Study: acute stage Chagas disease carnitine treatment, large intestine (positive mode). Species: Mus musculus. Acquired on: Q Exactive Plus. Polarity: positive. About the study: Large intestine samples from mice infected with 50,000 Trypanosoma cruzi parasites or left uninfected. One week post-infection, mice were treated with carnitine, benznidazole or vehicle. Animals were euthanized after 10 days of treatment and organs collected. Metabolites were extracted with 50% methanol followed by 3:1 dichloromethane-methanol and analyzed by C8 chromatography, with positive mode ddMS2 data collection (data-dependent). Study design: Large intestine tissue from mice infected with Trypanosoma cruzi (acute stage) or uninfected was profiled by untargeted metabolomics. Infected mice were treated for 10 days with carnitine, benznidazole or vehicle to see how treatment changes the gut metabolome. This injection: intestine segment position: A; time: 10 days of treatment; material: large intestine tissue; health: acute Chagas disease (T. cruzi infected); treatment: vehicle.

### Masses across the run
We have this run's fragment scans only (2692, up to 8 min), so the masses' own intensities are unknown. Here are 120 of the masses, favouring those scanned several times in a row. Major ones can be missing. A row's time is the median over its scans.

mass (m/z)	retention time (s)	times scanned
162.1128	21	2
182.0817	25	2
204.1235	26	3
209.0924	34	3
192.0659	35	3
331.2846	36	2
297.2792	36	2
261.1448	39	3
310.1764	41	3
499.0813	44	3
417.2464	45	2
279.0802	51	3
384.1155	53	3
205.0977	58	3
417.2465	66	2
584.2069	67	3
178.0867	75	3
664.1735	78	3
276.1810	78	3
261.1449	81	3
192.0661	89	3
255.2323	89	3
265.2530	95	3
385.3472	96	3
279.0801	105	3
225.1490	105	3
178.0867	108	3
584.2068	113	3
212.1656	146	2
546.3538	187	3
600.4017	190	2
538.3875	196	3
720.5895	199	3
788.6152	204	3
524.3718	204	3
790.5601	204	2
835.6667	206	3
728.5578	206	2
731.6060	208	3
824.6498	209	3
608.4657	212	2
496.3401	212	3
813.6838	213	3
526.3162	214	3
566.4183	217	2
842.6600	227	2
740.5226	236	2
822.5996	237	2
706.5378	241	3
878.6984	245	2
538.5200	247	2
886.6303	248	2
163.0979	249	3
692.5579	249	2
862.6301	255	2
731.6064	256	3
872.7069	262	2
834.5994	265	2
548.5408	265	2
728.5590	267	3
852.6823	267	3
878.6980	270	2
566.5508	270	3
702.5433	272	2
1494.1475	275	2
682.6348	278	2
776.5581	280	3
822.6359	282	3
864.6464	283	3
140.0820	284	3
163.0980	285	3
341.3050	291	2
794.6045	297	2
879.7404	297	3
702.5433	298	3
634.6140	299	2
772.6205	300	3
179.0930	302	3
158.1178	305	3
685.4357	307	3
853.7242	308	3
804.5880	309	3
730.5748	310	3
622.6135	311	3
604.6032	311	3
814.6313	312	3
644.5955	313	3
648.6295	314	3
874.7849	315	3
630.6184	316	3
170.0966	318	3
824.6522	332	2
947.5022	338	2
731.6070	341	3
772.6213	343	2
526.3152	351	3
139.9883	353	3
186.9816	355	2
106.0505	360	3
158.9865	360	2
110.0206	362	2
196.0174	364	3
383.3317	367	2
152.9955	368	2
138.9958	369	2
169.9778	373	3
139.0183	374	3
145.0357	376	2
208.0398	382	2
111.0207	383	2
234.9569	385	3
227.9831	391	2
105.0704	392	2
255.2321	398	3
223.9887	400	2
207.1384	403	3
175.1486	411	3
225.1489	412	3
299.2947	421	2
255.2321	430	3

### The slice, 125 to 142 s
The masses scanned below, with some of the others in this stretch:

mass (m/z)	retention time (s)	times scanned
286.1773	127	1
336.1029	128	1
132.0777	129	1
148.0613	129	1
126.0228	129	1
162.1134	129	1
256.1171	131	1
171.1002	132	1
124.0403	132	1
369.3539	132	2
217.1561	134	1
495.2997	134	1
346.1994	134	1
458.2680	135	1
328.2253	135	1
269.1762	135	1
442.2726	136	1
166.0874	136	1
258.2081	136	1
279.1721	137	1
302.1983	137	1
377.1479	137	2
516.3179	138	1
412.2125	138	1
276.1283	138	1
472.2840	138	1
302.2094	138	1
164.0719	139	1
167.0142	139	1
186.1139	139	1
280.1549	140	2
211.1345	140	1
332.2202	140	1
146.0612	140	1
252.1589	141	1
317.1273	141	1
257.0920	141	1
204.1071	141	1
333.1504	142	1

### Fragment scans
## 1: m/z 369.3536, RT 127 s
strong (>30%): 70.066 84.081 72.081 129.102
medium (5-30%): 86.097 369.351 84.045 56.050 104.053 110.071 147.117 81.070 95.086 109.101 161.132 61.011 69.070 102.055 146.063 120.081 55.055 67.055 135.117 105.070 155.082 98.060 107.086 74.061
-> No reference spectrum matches. Formula: undetermined. Low-mass fragments fit 161.132 C12H17+, 147.117 C11H15+, 135.117 C10H15+, 120.081 C8H10N+, 110.071 C5H8N3+, 109.101 C8H13+, 107.086 C8H11+, 105.070 C8H9+, 102.055 C4H8NO2+, 98.060 C5H8NO+, 95.086 C7H11+, 86.097 C5H12N+, 84.081 C5H10N+, 84.045 C4H6NO+, 81.070 C6H9+, 74.061 C3H8NO+, 72.081 C4H10N+, 70.066 C4H8N+, 69.070 C5H9+, 67.055 C5H7+, 56.050 C3H6N+, 55.055 C4H7+.

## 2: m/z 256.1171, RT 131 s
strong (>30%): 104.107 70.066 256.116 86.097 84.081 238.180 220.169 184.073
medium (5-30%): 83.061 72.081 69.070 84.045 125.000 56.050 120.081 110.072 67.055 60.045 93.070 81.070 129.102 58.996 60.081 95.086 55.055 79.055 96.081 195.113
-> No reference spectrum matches. Candidate ion formulas, none certain: C12H18NO5+ 0.10. Low-mass fragments fit 120.081 C8H10N+, 110.072 C5H8N3+, 104.107 C5H14NO+, 96.081 C6H10N+, 95.086 C7H11+, 93.070 C7H9+, 86.097 C5H12N+, 84.081 C5H10N+, 84.045 C4H6NO+, 83.061 C4H7N2+, 81.070 C6H9+, 79.055 C6H7+, 72.081 C4H10N+, 70.066 C4H8N+, 69.070 C5H9+, 67.055 C5H7+, 60.081 C3H10N+, 60.045 C2H6NO+, 56.050 C3H6N+, 55.055 C4H7+.

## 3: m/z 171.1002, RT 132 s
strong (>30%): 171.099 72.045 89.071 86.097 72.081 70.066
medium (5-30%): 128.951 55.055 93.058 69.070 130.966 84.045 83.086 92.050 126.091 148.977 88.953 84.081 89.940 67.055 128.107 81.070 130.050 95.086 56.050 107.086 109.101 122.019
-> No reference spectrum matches. Formula: undetermined. Low-mass fragments fit 109.101 C8H13+, 107.086 C8H11+, 95.086 C7H11+, 92.050 C6H6N+, 83.086 C6H11+, 81.070 C6H9+, 69.070 C5H9+, 67.055 C5H7+.

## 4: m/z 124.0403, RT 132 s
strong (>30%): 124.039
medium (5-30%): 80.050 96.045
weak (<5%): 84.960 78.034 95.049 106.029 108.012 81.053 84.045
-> Likely nicotinic acid, O=C(O)c1cccnc1 or a close isomer (C6H5NO2, [M+H]+).
Assigned peaks:
78.034 = C5H4N+ (CH2O2 lost)
80.050 = C5H6N+ (CO2 lost)
96.045 = C5H6NO+ (CO lost)
106.029 = C6H4NO+ (H2O lost)
124.039 = C6H6NO2+ (precursor)
Structure candidates for C6H5NO2 [M+H]+, most likely first:
nicotinic acid, O=C(O)c1cccnc1, p=0.45
other, p=0.55

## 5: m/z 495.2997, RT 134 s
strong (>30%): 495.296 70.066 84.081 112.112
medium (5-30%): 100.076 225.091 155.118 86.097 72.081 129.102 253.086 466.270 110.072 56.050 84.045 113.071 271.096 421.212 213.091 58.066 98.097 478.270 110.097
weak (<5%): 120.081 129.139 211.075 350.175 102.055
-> C28H39N4O4+; most likely C28H38N4O4 as [M+H]+. No structure assigned.
Assigned peaks:
56.050 = C3H6N+
58.066 = C3H8N+
70.066 = C4H8N+
72.081 = C4H10N+
84.045 = C4H6NO+
84.081 = C5H10N+
86.097 = C5H12N+
98.097 = C6H12N+
100.076 = C5H10NO+
102.055 = C4H8NO2+
110.072 = C5H8N3+
110.097 = C7H12N+
112.112 = C7H14N+
113.071 = C5H9N2O+
120.081 = C8H10N+
129.102 = C6H13N2O+
129.139 = C7H17N2+
155.118 = C8H15N2O+
211.075 = C14H11O2+
225.091 = C15H13O2+
253.086 = C16H13O3+
271.096 = C16H15O4+
350.175 = C22H24NO3+
421.212 = C25H29N2O4+ (C3H10N2 lost)
466.270 = C27H36N3O4+ (CH3N lost)
478.270 = C28H36N3O4+ (NH3 lost)
495.296 = C28H39N4O4+ (precursor)
Structure candidates for C28H38N4O4 [M+H]+, most likely first:
O=C1CC2NCCCNCCCCN(CCCN1)C(=O)CCc1ccc(O)c(c1)Oc1ccc2cc1 (in silico), p=0.17
other, p=0.83

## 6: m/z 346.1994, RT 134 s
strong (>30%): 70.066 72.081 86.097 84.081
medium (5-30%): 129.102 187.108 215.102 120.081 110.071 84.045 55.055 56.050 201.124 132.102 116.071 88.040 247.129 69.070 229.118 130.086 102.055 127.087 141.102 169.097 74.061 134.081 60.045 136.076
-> Ion formula probably C15H28N3O6+.
Assigned peaks:
55.055 = C4H7+
56.050 = C3H6N+
60.045 = C2H6NO+
69.070 = C5H9+
70.066 = C4H8N+
72.081 = C4H10N+
74.061 = C3H8NO+
84.045 = C4H6NO+
84.081 = C5H10N+
86.097 = C5H12N+
88.040 = C3H6NO2+
102.055 = C4H8NO2+
110.071 = C5H8N3+
116.071 = C5H10NO2+
120.081 = C8H10N+
127.087 = C6H11N2O+
129.102 = C6H13N2O+
130.086 = C6H12NO2+
132.102 = C6H14NO2+
134.081 = C5H12NO3+
136.076 = C8H10NO+
141.102 = C7H13N2O+
169.097 = C8H13N2O2+
187.108 = C8H15N2O3+
201.124 = C9H17N2O3+
215.102 = C9H15N2O4+
229.118 = C10H17N2O4+
247.129 = C10H19N2O5+ (C5H9NO lost)

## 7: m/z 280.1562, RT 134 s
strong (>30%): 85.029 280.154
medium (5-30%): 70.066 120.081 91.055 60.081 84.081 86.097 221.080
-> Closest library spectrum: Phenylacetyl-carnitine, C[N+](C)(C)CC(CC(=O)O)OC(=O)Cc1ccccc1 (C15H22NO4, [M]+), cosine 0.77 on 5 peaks; too weak to name it. Formula: undetermined. Low-mass fragments fit 120.081 C8H10N+, 91.055 C7H7+, 86.097 C5H12N+, 85.029 C4H5O2+, 84.081 C5H10N+, 70.066 C4H8N+, 60.081 C3H10N+.

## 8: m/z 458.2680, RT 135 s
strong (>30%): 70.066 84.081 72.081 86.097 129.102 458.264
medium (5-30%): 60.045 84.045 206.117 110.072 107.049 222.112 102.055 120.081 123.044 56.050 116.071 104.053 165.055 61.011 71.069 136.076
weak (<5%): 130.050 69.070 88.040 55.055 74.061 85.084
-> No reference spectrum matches. Candidate ion formulas, none certain: C22H40N3O5S+ 0.64. If right, neutral C22H39N3O5S, [M+H]+. Under C22H40N3O5S+: assigned product ions: 222.112 C12H16NO3+, 206.117 C12H16NO2+, 165.055 C9H9O3+, 136.076 C8H10NO+, 130.050 C5H8NO3+, 129.102 C6H13N2O+, 123.044 C7H7O2+, 120.081 C8H10N+, 116.071 C5H10NO2+, 110.072 C5H8N3+, 107.049 C7H7O+, 104.053 C4H10NS+, 102.055 C4H8NO2+, 88.040 C3H6NO2+, 86.097 C5H12N+, 84.081 C5H10N+, 84.045 C4H6NO+, 74.061 C3H8NO+, 72.081 C4H10N+, 70.066 C4H8N+, 69.070 C5H9+, 61.011 C2H5S+, 60.045 C2H6NO+, 56.050 C3H6N+, 55.055 C4H7+.

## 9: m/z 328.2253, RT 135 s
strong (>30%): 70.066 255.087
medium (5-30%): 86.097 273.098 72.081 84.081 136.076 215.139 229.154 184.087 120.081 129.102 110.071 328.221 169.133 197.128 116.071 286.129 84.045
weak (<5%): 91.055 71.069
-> Ion formula probably C16H30N3O4+. A better scan would help confirm this.
Assigned peaks:
70.066 = C4H8N+
72.081 = C4H10N+
84.045 = C4H6NO+
84.081 = C5H10N+
86.097 = C5H12N+
91.055 = C7H7+
110.071 = C5H8N3+
116.071 = C5H10NO2+
120.081 = C8H10N+
129.102 = C6H13N2O+
136.076 = C8H10NO+
169.133 = C9H17N2O+
197.128 = C10H17N2O2+
215.139 = C10H19N2O3+
229.154 = C11H21N2O3+ (C5H9NO lost)
328.221 = C16H30N3O4+ (precursor)

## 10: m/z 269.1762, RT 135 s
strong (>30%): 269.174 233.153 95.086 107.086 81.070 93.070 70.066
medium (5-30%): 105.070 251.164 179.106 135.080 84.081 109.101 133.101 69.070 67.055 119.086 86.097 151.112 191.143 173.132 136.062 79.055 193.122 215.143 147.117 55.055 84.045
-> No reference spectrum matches. Formula: undetermined. Low-mass fragments fit 147.117 C11H15+, 133.101 C10H13+, 119.086 C9H11+, 109.101 C8H13+, 107.086 C8H11+, 105.070 C8H9+, 95.086 C7H11+, 93.070 C7H9+, 86.097 C5H12N+, 84.081 C5H10N+, 81.070 C6H9+, 79.055 C6H7+, 70.066 C4H8N+, 69.070 C5H9+, 67.055 C5H7+, 55.055 C4H7+.

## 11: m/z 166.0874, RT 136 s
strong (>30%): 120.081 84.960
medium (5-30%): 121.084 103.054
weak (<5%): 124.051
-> [M+H]+ of C9H11NO2; best candidate, uncertain: Phenylalanine, NC(Cc1ccccc1)C(=O)O.
Assigned peaks:
103.054 = C8H7+ (CH5NO2 lost)
120.081 = C8H10N+ (CH2O2 lost)
Structure candidates for C9H11NO2 [M+H]+, most likely first:
Phenylalanine, NC(Cc1ccccc1)C(=O)O, p=0.56
other, p=0.44

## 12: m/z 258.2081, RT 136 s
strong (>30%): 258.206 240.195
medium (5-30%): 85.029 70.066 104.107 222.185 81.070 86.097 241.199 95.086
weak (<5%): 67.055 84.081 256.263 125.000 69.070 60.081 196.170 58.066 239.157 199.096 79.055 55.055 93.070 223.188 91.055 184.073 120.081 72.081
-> Ion formula probably C14H28NO3+.
Assigned peaks:
55.055 = C4H7+
58.066 = C3H8N+
60.081 = C3H10N+
67.055 = C5H7+
69.070 = C5H9+
70.066 = C4H8N+
72.081 = C4H10N+
79.055 = C6H7+
81.070 = C6H9+
84.081 = C5H10N+
85.029 = C4H5O2+
86.097 = C5H12N+
91.055 = C7H7+
93.070 = C7H9+
95.086 = C7H11+
104.107 = C5H14NO+
120.081 = C8H10N+
196.170 = C12H22NO+ (C2H6O2 lost)
222.185 = C14H24NO+ (2 H2O lost)
240.195 = C14H26NO2+ (H2O lost)
258.206 = C14H28NO3+ (precursor)

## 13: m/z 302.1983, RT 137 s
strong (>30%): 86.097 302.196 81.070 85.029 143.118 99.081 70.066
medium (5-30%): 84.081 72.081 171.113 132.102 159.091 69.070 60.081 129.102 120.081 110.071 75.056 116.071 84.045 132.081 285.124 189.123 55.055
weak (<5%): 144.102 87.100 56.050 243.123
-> Ion formula probably C15H28NO5+. A better scan would help confirm this.
Assigned peaks:
55.055 = C4H7+
56.050 = C3H6N+
60.081 = C3H10N+
69.070 = C5H9+
70.066 = C4H8N+
72.081 = C4H10N+
81.070 = C6H9+
84.045 = C4H6NO+
84.081 = C5H10N+
85.029 = C4H5O2+
86.097 = C5H12N+
99.081 = C6H11O+
116.071 = C5H10NO2+
120.081 = C8H10N+
132.081 = C9H10N+
132.102 = C6H14NO2+
144.102 = C7H14NO2+
243.123 = C12H19O5+ (C3H9N lost)
302.196 = C15H28NO5+ (precursor)
Structure candidates for C15H27NO5 [M+H]+, most likely first:
CC1CCCC(CC(=O)OC(CC(=O)[O-])C[N+](C)(C)C)O1 (in silico), p=0.09
other, p=0.91

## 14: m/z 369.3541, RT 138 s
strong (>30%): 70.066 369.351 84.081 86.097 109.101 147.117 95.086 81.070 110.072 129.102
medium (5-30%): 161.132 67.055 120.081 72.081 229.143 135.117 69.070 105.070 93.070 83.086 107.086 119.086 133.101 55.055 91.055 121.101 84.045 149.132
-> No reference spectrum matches. Formula: undetermined. Low-mass fragments fit 161.132 C12H17+, 149.132 C11H17+, 147.117 C11H15+, 135.117 C10H15+, 133.101 C10H13+, 121.101 C9H13+, 120.081 C8H10N+, 119.086 C9H11+, 110.072 C5H8N3+, 109.101 C8H13+, 107.086 C8H11+, 105.070 C8H9+, 95.086 C7H11+, 93.070 C7H9+, 91.055 C7H7+, 86.097 C5H12N+, 84.081 C5H10N+, 84.045 C4H6NO+, 83.086 C6H11+, 81.070 C6H9+, 72.081 C4H10N+, 70.066 C4H8N+, 69.070 C5H9+, 67.055 C5H7+, 55.055 C4H7+.

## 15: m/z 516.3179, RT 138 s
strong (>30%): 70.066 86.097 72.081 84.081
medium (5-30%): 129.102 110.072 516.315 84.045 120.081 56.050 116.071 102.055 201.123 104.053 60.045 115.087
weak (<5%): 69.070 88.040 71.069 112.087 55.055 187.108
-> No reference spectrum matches. Candidate ion formulas, none certain: C27H42N5O5+ 0.09. Low-mass fragments fit 120.081 C8H10N+, 116.071 C5H10NO2+, 115.087 C5H11N2O+, 110.072 C5H8N3+, 102.055 C4H8NO2+, 86.097 C5H12N+, 84.081 C5H10N+, 84.045 C4H6NO+, 72.081 C4H10N+, 70.066 C4H8N+, 60.045 C2H6NO+, 56.050 C3H6N+.

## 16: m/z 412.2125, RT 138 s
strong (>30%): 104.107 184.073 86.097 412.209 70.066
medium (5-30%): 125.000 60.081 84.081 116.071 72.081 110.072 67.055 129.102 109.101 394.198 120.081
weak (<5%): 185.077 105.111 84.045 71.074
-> Ion formula probably C17H35NO8P+.
Assigned peaks:
60.081 = C3H10N+
67.055 = C5H7+
70.066 = C4H8N+
72.081 = C4H10N+
84.045 = C4H6NO+
84.081 = C5H10N+
86.097 = C5H12N+
104.107 = C5H14NO+
109.101 = C8H13+
116.071 = C5H10NO2+
120.081 = C8H10N+
125.000 = C2H6O4P+
184.073 = C5H15NO4P+
394.198 = C17H33NO7P+ (H2O lost)
412.209 = C17H35NO8P+ (precursor)

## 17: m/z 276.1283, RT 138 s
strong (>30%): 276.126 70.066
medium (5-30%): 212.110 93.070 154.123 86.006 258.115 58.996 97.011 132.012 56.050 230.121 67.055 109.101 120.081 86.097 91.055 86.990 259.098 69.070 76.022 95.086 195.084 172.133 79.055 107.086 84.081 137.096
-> [M+H]+ of C12H21NO4S; best candidate, uncertain: 2-(7-carboxyheptyl)-1,3-thiazolidine-4-carboxylic acid, O=C(O)CCCCCCCC1NC(C(=O)O)CS1.
Assigned peaks:
56.050 = C3H6N+
58.996 = C2H3S+
67.055 = C5H7+
69.070 = C5H9+
70.066 = C4H8N+
76.022 = C2H6NS+
79.055 = C6H7+
84.081 = C5H10N+
86.006 = C3H4NS+
86.097 = C5H12N+
86.990 = C3H3OS+
91.055 = C7H7+
93.070 = C7H9+
95.086 = C7H11+
97.011 = C5H5S+
107.086 = C8H11+
109.101 = C8H13+
120.081 = C8H10N+
132.012 = C4H6NO2S+
137.096 = C9H13O+
154.123 = C9H16NO+
172.133 = C9H18NO2+
195.084 = C11H15OS+
212.110 = C11H18NOS+ (CH2O2 + H2O lost)
230.121 = C11H20NO2S+ (CH2O2 lost)
258.115 = C12H20NO3S+ (H2O lost)
276.126 = C12H22NO4S+ (precursor)
Structure candidates for C12H21NO4S [M+H]+, most likely first:
2-(7-carboxyheptyl)-1,3-thiazolidine-4-carboxylic acid, O=C(O)CCCCCCCC1NC(C(=O)O)CS1, p=0.69
other, p=0.31

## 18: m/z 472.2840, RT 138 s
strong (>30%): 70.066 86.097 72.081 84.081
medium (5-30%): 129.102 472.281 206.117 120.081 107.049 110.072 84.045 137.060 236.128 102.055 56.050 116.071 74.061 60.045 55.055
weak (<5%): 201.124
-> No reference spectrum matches. Candidate ion formulas, none certain: C23H42N3O5S+ 0.39. Low-mass fragments fit 120.081 C8H10N+, 116.071 C5H10NO2+, 110.072 C5H8N3+, 107.049 C7H7O+, 102.055 C4H8NO2+, 86.097 C5H12N+, 84.081 C5H10N+, 84.045 C4H6NO+, 74.061 C3H8NO+, 72.081 C4H10N+, 70.066 C4H8N+, 60.045 C2H6NO+, 56.050 C3H6N+, 55.055 C4H7+.

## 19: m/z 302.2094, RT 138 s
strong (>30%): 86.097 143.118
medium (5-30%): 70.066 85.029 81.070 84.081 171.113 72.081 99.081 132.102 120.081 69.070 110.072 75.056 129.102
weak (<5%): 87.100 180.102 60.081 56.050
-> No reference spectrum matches. Formula: undetermined. Low-mass fragments fit 120.081 C8H10N+, 110.072 C5H8N3+, 99.081 C6H11O+, 86.097 C5H12N+, 85.029 C4H5O2+, 84.081 C5H10N+, 81.070 C6H9+, 75.056 C2H7N2O+, 72.081 C4H10N+, 70.066 C4H8N+, 69.070 C5H9+.

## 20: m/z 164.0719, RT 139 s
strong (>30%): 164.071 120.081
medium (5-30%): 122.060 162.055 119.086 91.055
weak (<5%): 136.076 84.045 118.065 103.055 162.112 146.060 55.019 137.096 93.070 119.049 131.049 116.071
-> C9H10NO2+; most likely C9H9NO2 as [M+H]+. No structure assigned.
Assigned peaks:
55.019 = C3H3O+
84.045 = C4H6NO+ (C5H4O lost)
91.055 = C7H7+ (C2H3NO2 lost)
93.070 = C7H9+ (C2HNO2 lost)
103.055 = C8H7+ (CH3NO2 lost)
118.065 = C8H8N+ (CH2O2 lost)
119.049 = C8H7O+ (CH3NO lost)
120.081 = C8H10N+ (CO2 lost)
122.060 = C7H8NO+ (C2H2O lost)
136.076 = C8H10NO+ (CO lost)
146.060 = C9H8NO+ (H2O lost)
164.071 = C9H10NO2+ (precursor)

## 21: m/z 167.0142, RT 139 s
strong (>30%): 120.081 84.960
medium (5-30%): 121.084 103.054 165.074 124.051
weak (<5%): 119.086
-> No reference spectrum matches. Formula: undetermined.

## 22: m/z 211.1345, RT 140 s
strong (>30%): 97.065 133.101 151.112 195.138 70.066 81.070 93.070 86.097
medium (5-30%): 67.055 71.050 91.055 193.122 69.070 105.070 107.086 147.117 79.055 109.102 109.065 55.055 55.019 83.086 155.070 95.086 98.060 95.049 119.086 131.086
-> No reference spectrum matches. Formula: undetermined. Low-mass fragments fit 147.117 C11H15+, 133.101 C10H13+, 119.086 C9H11+, 109.102 C8H13+, 109.065 C7H9O+, 107.086 C8H11+, 105.070 C8H9+, 97.065 C6H9O+, 95.086 C7H11+, 95.049 C6H7O+, 93.070 C7H9+, 91.055 C7H7+, 83.086 C6H11+, 81.070 C6H9+, 79.055 C6H7+, 71.050 C4H7O+, 69.070 C5H9+, 67.055 C5H7+, 55.055 C4H7+, 55.019 C3H3O+.

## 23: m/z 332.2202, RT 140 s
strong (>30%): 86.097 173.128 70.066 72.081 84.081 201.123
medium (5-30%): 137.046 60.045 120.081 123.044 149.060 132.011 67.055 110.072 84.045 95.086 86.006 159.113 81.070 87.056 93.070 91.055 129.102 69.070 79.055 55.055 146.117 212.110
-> C15H30N3O5+; most likely C15H29N3O5 as [M+H]+. No structure assigned.
Assigned peaks:
55.055 = C4H7+
60.045 = C2H6NO+
67.055 = C5H7+
69.070 = C5H9+
70.066 = C4H8N+
72.081 = C4H10N+
79.055 = C6H7+
81.070 = C6H9+
84.045 = C4H6NO+
84.081 = C5H10N+
86.097 = C5H12N+
87.056 = C3H7N2O+
91.055 = C7H7+
93.070 = C7H9+
95.086 = C7H11+
110.072 = C5H8N3+
120.081 = C8H10N+
123.044 = C7H7O2+
129.102 = C6H13N2O+
146.117 = C7H16NO2+
149.060 = C9H9O2+
159.113 = C7H15N2O2+
173.128 = C8H17N2O2+
201.123 = C9H17N2O3+
Structure candidates for C15H29N3O5 [M+H]+, most likely first:
Ser-Ile-Ile, CCC(C)C(NC(=O)C(NC(=O)C(N)CO)C(C)CC)C(=O)O, p=0.06
Ser-Leu-Leu, CC(C)CC(NC(=O)C(CC(C)C)NC(=O)C(N)CO)C(=O)O, p=0.05
Ser-Leu-Ile, CCC(C)C(NC(=O)C(CC(C)C)NC(=O)C(N)CO)C(=O)O, p=0.04
other, p=0.85

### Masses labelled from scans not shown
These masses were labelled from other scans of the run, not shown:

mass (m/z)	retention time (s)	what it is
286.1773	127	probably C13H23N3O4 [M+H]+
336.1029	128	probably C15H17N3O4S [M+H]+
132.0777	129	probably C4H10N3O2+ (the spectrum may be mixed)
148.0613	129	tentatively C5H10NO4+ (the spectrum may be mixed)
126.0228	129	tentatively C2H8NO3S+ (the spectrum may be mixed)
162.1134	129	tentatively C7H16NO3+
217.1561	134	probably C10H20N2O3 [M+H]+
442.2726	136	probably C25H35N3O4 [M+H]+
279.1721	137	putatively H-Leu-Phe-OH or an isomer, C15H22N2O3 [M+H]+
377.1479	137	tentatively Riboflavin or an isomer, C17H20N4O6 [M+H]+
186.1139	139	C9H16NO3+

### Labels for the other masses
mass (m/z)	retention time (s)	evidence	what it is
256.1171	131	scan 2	unknown
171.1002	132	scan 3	unknown
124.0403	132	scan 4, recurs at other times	likely nicotinic acid or an isomer, C6H5NO2 [M+H]+ (perhaps background, or a peak's tail)
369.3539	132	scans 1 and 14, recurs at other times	unknown (perhaps background, or a peak's tail)
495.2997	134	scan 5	probably C28H38N4O4 [M+H]+
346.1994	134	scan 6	tentatively C15H28N3O6+
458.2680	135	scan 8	unknown
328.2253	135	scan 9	tentatively C16H30N3O4+
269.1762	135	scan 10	unknown
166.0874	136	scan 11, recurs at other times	tentatively Phenylalanine, C9H11NO2 [M+H]+ (perhaps background, or a peak's tail)
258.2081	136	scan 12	tentatively C14H28NO3+
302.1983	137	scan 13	tentatively C15H28NO5+
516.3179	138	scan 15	unknown
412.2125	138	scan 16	tentatively C17H35NO8P+
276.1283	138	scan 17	tentatively 2-(7-carboxyheptyl)-1,3-thiazolidine-4-carboxylic acid, C12H21NO4S [M+H]+
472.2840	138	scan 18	unknown
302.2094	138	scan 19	unknown
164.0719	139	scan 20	probably C9H9NO2 [M+H]+
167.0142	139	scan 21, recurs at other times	unknown (perhaps background, or a peak's tail)
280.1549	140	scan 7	unknown
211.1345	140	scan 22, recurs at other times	unknown (perhaps background, or a peak's tail)
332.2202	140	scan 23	probably C15H29N3O5 [M+H]+
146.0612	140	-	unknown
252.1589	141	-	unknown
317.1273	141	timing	probably [M+K]+ of the molecule that gives 279.1721 (putatively H-Leu-Phe-OH or an isomer)
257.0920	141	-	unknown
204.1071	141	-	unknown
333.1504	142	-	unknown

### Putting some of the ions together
- At 137 s, 2 masses probably come from one molecule, putatively H-Leu-Phe-OH or an isomer (C15H22N2O3): 279.1721 [M+H]+ and 317.1273 [M+K]+.